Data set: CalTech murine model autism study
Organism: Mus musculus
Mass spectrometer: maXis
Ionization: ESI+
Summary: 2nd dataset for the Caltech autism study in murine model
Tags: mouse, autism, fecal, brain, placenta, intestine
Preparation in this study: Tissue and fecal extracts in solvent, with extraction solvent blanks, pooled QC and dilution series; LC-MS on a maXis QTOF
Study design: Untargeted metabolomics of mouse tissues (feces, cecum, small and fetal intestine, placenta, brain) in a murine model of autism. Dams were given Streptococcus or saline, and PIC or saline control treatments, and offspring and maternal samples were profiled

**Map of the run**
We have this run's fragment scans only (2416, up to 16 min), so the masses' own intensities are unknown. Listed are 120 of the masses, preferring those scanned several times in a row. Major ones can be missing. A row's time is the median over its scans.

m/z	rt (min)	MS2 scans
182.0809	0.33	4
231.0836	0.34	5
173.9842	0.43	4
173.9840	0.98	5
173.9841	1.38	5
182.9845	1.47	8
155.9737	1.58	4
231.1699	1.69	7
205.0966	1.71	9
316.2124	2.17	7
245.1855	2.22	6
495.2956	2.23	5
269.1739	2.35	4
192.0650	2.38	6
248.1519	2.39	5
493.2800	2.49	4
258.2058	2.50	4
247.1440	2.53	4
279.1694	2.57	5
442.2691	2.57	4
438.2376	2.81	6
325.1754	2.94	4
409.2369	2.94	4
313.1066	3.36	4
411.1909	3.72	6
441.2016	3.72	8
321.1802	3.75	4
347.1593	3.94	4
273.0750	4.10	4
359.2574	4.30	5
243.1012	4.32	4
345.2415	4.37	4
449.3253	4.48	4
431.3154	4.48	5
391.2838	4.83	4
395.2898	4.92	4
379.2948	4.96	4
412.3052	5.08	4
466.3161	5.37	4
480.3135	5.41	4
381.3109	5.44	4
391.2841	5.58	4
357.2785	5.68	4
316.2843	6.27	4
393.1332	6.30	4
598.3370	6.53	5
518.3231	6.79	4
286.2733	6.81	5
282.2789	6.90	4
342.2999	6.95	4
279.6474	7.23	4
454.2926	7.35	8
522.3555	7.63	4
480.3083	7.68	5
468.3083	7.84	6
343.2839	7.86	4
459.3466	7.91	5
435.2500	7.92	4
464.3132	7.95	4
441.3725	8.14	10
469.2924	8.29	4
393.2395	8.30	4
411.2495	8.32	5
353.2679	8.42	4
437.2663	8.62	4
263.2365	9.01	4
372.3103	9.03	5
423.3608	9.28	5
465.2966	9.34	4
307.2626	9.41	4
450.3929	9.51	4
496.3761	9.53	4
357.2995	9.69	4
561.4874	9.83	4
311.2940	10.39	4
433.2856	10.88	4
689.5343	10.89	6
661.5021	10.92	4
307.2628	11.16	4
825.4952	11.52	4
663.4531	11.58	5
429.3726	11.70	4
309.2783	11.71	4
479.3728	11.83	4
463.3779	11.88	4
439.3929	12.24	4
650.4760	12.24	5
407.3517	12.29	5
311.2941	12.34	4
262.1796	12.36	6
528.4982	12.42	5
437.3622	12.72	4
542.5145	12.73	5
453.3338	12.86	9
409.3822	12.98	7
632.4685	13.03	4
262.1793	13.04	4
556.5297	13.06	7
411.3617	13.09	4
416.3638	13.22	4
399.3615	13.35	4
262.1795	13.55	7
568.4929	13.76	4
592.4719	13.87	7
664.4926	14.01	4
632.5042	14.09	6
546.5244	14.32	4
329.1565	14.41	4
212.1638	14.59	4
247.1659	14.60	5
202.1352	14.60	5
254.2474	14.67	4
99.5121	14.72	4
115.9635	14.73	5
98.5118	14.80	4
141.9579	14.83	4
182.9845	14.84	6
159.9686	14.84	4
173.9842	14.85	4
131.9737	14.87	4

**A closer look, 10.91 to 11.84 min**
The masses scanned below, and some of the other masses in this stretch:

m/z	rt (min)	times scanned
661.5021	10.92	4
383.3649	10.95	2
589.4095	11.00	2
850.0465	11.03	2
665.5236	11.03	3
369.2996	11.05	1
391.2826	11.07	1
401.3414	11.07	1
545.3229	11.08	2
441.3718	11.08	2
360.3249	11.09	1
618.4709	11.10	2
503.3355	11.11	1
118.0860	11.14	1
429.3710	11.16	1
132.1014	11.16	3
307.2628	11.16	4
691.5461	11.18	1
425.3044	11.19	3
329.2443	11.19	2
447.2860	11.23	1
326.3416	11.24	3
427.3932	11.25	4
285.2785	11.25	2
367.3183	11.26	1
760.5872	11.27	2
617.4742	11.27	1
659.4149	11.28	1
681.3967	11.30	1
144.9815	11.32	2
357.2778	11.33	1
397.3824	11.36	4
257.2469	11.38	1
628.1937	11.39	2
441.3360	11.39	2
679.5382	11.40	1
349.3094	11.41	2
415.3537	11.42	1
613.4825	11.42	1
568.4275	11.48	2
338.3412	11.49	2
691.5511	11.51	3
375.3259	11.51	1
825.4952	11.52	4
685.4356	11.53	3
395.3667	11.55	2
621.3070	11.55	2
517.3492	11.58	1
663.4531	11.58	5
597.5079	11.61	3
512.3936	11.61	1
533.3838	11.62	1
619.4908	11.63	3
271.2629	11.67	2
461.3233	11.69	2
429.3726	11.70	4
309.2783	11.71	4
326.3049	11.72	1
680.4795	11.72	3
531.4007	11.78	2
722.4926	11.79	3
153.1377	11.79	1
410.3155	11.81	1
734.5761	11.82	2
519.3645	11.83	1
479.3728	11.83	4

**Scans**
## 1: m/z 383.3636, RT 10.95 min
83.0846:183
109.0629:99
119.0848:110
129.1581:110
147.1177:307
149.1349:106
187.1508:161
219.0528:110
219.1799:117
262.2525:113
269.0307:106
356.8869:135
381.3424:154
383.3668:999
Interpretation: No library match. No formula scored well. By mass alone: 119.0848 C9H11+.

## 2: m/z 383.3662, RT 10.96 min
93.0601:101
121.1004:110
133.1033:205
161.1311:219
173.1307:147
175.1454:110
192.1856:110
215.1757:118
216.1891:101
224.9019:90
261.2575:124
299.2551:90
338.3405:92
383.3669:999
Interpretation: Ion formula C28H47+; adduct and structure open. A better scan would help confirm this.

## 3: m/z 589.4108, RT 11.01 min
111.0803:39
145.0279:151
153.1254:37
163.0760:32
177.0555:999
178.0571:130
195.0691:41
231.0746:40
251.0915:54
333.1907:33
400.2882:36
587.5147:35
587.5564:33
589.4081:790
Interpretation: Ion formula probably C35H57O7+. A better scan would help confirm this.

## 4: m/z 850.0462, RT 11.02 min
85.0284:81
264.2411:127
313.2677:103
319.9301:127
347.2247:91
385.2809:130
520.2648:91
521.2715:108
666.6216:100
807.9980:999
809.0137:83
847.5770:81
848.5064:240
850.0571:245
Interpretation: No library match. No formula scored well. Losses from the precursor: C3H6 to 807.9980. By mass alone: 85.0284 C4H5O2+.

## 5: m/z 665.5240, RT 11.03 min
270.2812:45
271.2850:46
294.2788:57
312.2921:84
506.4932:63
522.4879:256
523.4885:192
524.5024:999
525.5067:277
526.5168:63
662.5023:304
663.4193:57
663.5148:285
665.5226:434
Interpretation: A weak lead: PE-Cer 33:0;O3, C35H73N2O7P, [M+H]+.
Peak formulas, by exact mass: 665.5226 C35H74N2O7P+ (precursor); 526.5168 C33H68NO3+; 524.5024 C33H66NO3+; 522.4879 C33H64NO3+; 506.4932 C33H64NO2+; 294.2788 C19H36NO+

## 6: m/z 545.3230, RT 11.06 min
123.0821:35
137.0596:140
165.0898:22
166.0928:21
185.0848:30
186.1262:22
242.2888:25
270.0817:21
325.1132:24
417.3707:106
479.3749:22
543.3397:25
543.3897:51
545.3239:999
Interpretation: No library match. No formula scored well. By mass alone: 137.0596 C8H9O2+.

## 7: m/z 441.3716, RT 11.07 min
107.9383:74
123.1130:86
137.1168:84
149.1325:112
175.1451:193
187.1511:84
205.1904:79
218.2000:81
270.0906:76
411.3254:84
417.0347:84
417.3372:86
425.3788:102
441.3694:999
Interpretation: Ion formula probably C30H49O2+.

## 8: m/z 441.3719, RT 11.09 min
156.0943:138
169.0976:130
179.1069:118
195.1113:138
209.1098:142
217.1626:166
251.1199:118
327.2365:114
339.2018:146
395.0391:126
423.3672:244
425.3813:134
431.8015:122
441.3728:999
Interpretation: Ion formula probably C30H49O2+.

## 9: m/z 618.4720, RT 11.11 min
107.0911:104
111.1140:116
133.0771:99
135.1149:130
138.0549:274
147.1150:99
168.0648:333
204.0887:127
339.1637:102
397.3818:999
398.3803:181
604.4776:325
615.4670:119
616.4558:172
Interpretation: Ion formula probably C37H64NO6+.
Peak formulas, by exact mass: 397.3818 C29H49+; 168.0648 C8H10NO3+; 138.0549 C7H8NO2+

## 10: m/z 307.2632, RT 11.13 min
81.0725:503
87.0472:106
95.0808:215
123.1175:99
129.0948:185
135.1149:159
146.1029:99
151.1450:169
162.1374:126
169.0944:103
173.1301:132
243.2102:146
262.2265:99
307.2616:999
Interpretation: Ion formula C20H35O2+; adduct and structure open. Much of the strong signal is not assigned to this ion.

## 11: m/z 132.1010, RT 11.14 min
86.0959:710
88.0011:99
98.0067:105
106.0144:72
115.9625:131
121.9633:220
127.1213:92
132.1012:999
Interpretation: Ion formula C6H14NO2+; adduct and structure open. A better scan would help confirm this.

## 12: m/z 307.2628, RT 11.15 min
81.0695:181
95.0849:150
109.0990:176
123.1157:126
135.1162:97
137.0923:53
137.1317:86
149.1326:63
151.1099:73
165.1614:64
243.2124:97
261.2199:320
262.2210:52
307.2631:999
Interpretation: A weak lead: FA 18:3 ethyl ester, C20H34O2, [M+H]+. A better scan would help confirm this.
Peak formulas, by exact mass: 307.2631 C20H35O2+ (precursor); 261.2199 C18H29O+ loss of C2H6O; 149.1326 C11H17+; 137.1317 C10H17+; 135.1162 C10H15+; 123.1157 C9H15+; 95.0849 C7H11+; 81.0695 C6H9+

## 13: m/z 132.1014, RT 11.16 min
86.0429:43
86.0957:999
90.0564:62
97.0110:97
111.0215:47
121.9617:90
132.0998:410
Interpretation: Tentatively Leucine, CC(C)CC(N)C(=O)O or a related isomer (C6H13NO2, [M+H]+).
Peak formulas, by exact mass: 86.0957 C5H12N+ loss of CH2O2

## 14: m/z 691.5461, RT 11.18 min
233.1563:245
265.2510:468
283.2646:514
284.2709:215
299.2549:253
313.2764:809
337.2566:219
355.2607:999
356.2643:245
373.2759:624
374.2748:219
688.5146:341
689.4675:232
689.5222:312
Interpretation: Ion formula probably C42H75O7+. A better scan would help confirm this.

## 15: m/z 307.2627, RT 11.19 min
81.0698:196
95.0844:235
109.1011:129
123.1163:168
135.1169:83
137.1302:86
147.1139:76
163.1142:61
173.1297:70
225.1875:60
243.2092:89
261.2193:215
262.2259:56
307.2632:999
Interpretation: Ion formula C20H35O2+; adduct and structure open. A better scan would help confirm this.

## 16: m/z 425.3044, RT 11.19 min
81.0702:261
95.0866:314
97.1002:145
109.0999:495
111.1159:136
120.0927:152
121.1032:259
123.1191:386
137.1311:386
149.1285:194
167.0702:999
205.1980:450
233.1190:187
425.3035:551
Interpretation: Ion formula probably C28H41O3+. A better scan would help confirm this.

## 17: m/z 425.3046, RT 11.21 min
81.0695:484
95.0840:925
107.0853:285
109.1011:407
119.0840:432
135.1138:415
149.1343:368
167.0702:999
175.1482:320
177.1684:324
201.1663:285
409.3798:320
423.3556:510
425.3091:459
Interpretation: Ion formula probably C28H41O3+. Much of the strong signal is not assigned to this ion.

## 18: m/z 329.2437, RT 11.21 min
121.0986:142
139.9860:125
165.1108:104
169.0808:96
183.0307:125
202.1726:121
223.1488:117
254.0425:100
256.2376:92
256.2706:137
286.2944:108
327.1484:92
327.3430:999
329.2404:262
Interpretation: Elutes with scan 12, and together they fit one molecule, C20H34O2, as [M+H]+ there and [M+Na]+ here. So this ion is probably C20H34NaO2+.

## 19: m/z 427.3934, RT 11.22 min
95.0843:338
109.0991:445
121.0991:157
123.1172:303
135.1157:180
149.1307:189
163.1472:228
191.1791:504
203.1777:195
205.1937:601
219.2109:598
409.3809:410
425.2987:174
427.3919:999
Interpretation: C30H51O+; most likely C30H50O as [M+H]+. No structure assigned. Likely class: Prenol lipids.
Peak formulas, by exact mass: 427.3919 C30H51O+ (precursor); 409.3809 C30H49+ loss of H2O; 219.2109 C16H27+; 205.1937 C15H25+; 191.1791 C14H23+; 163.1472 C12H19+; 135.1157 C10H15+; 123.1172 C9H15+; 95.0843 C7H11+

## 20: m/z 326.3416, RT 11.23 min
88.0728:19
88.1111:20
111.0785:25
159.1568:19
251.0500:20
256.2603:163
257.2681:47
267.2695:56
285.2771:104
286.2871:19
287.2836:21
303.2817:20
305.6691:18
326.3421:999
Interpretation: Ion formula probably C21H44NO+.

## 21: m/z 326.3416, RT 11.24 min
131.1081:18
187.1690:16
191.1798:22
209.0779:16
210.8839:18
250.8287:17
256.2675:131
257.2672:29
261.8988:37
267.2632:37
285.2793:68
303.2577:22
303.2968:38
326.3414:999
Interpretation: Ion formula probably C21H44NO+. A better scan would help confirm this.

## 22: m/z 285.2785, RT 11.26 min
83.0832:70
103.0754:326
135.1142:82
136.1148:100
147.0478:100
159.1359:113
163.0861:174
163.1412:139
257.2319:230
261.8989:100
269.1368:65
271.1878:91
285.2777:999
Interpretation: C18H37O2+; most likely C18H36O2 as [M+H]+. No structure assigned.

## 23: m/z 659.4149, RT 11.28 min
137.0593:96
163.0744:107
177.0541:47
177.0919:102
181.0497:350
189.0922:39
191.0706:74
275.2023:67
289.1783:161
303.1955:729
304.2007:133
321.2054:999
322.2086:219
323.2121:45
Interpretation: Ion formula probably C38H59O9+.
Peak formulas, by exact mass: 321.2054 C19H29O4+; 303.1955 C19H27O3+; 289.1783 C18H25O3+; 191.0706 C11H11O3+; 181.0497 C9H9O4+; 177.0541 C10H9O3+; 163.0744 C10H11O2+; 137.0593 C8H9O2+

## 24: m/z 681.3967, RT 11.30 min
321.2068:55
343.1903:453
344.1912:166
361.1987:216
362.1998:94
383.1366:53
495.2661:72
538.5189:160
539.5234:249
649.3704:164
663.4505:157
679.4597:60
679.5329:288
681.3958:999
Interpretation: Ion formula probably C38H58NaO9+.

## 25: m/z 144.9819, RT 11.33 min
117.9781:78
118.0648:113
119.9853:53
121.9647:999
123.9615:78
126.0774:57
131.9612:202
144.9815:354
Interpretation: Reads as inorganic or metal-containing ion.

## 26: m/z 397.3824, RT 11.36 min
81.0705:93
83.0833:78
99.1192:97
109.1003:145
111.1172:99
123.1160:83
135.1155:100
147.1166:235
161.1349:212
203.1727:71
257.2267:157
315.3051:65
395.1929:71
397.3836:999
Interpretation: Ion formula C29H49+; adduct and structure open.

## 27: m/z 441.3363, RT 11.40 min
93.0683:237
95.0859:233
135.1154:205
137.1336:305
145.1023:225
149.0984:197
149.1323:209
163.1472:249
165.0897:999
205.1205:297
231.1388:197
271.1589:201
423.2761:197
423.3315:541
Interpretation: Ion formula probably C29H45O3+.

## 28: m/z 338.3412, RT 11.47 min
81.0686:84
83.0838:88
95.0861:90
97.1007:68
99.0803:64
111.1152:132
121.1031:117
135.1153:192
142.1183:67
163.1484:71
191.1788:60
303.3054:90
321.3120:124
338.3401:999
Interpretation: Ion formula C22H44NO+; adduct and structure open.

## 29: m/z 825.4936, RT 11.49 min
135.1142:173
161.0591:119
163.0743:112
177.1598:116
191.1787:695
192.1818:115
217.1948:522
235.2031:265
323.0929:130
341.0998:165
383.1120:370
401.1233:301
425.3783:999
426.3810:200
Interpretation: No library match. No formula scored well.

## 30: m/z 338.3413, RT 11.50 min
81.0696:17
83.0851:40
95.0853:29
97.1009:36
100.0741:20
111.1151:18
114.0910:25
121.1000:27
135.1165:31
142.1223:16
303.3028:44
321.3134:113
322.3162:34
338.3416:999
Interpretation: C22H44NO+; most likely C22H43NO as [M+H]+. No structure assigned.
Peak formulas, by exact mass: 338.3416 C22H44NO+ (precursor); 321.3134 C22H41O+ loss of NH3; 303.3028 C22H39+ loss of H2O + NH3; 142.1223 C8H16NO+; 135.1165 C10H15+; 121.1000 C9H13+; 114.0910 C6H12NO+; 97.1009 C7H13+; 95.0853 C7H11+; 83.0851 C6H11+; 81.0696 C6H9+

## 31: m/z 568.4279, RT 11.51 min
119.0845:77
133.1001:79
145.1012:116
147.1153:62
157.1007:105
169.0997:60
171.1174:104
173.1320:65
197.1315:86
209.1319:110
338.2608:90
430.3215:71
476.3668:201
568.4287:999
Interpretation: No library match. No formula scored well. By mass alone: 173.1320 C13H17+, 157.1007 C12H13+, 145.1012 C11H13+.

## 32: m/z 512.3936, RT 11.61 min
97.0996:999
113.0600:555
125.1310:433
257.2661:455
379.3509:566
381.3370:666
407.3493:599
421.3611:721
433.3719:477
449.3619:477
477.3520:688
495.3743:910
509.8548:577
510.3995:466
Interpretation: Ion formula probably C29H54NO6+. A better scan would help confirm this.

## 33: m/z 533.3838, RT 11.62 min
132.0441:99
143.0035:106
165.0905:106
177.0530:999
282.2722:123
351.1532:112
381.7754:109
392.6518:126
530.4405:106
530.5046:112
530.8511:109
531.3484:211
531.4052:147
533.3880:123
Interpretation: Ion formula probably C32H53O6+. A better scan would help confirm this.

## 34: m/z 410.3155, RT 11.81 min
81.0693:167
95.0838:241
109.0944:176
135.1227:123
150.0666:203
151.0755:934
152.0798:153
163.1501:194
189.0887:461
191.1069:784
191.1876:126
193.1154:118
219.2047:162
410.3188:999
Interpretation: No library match. No formula scored well. By mass alone: 151.0755 C9H11O2+, 81.0693 C6H9+.

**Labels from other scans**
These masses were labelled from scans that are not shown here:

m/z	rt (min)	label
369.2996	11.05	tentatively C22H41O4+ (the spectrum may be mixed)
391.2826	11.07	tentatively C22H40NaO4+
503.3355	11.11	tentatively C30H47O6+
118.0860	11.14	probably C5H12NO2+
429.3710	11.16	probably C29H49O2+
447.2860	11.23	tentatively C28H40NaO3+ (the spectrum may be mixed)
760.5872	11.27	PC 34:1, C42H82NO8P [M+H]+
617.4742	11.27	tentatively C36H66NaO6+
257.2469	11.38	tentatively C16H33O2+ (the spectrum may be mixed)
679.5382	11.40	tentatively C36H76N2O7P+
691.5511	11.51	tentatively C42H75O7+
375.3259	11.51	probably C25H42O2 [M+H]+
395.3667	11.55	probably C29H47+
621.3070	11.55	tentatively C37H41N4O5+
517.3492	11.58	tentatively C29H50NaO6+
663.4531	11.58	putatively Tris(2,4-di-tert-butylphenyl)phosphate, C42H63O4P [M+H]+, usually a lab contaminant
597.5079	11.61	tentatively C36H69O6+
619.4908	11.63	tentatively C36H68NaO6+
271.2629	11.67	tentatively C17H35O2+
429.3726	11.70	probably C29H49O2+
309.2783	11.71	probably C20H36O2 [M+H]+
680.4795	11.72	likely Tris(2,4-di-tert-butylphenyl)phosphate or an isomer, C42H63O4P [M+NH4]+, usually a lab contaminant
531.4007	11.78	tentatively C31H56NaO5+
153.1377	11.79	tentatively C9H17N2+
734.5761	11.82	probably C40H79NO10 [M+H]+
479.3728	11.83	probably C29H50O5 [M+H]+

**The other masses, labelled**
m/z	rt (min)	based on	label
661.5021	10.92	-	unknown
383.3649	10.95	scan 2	probably C28H47+
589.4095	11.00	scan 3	tentatively C35H57O7+
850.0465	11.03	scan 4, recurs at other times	unknown (perhaps background, or a peak's tail)
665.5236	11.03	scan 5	tentatively PE-Cer 33:0;O3, C35H73N2O7P [M+H]+
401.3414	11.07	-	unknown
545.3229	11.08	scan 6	unknown
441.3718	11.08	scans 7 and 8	tentatively C30H49O2+
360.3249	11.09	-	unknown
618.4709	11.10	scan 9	tentatively C37H64NO6+
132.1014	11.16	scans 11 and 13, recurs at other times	tentatively Leucine or an isomer, C6H13NO2 [M+H]+ (perhaps background, or a peak's tail)
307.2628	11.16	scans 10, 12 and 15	tentatively FA 18:3 ethyl ester, C20H34O2 [M+H]+
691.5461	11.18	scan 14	tentatively C42H75O7+
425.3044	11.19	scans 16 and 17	tentatively C28H41O3+
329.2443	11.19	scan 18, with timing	probably [M+Na]+ of the molecule that gives 307.2628 (tentatively FA 18:3 ethyl ester)
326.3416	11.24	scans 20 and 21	tentatively C21H44NO+
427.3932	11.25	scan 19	probably C30H50O [M+H]+
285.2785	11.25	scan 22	probably C18H36O2 [M+H]+
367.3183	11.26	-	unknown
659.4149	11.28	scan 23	tentatively C38H59O9+
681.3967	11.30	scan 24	tentatively C38H58NaO9+
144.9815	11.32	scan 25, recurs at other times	probably an inorganic or metal-containing ion (perhaps background, or a peak's tail)
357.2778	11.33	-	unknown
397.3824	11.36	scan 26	probably C29H49+
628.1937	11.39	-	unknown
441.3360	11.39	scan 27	tentatively C29H45O3+
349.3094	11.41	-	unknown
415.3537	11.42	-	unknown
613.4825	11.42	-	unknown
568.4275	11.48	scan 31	unknown
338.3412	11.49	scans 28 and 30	probably C22H43NO [M+H]+
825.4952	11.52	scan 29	unknown
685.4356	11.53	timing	probably [M+Na]+ of the molecule that gives 663.4531 (putatively Tris(2,4-di-tert-butylphenyl)phosphate), usually a lab contaminant
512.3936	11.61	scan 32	tentatively C29H54NO6+
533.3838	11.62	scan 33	tentatively C32H53O6+
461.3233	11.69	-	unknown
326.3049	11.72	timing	probably [M+NH4]+ of the molecule that gives 309.2783 (C20H36O2)
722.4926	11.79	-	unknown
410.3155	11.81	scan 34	unknown
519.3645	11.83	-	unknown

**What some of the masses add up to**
- At 11.16 min, 2 masses probably come from one molecule, tentatively FA 18:3 ethyl ester (C20H34O2): 307.2628 [M+H]+ and 329.2443 [M+Na]+.
- At 11.58 min, 2 masses probably come from one molecule, putatively Tris(2,4-di-tert-butylphenyl)phosphate (C42H63O4P), usually a lab contaminant: 663.4531 [M+H]+ and 685.4356 [M+Na]+.
- At 11.71 min, 2 masses probably come from one molecule, C20H36O2: 309.2783 [M+H]+ and 326.3049 [M+NH4]+.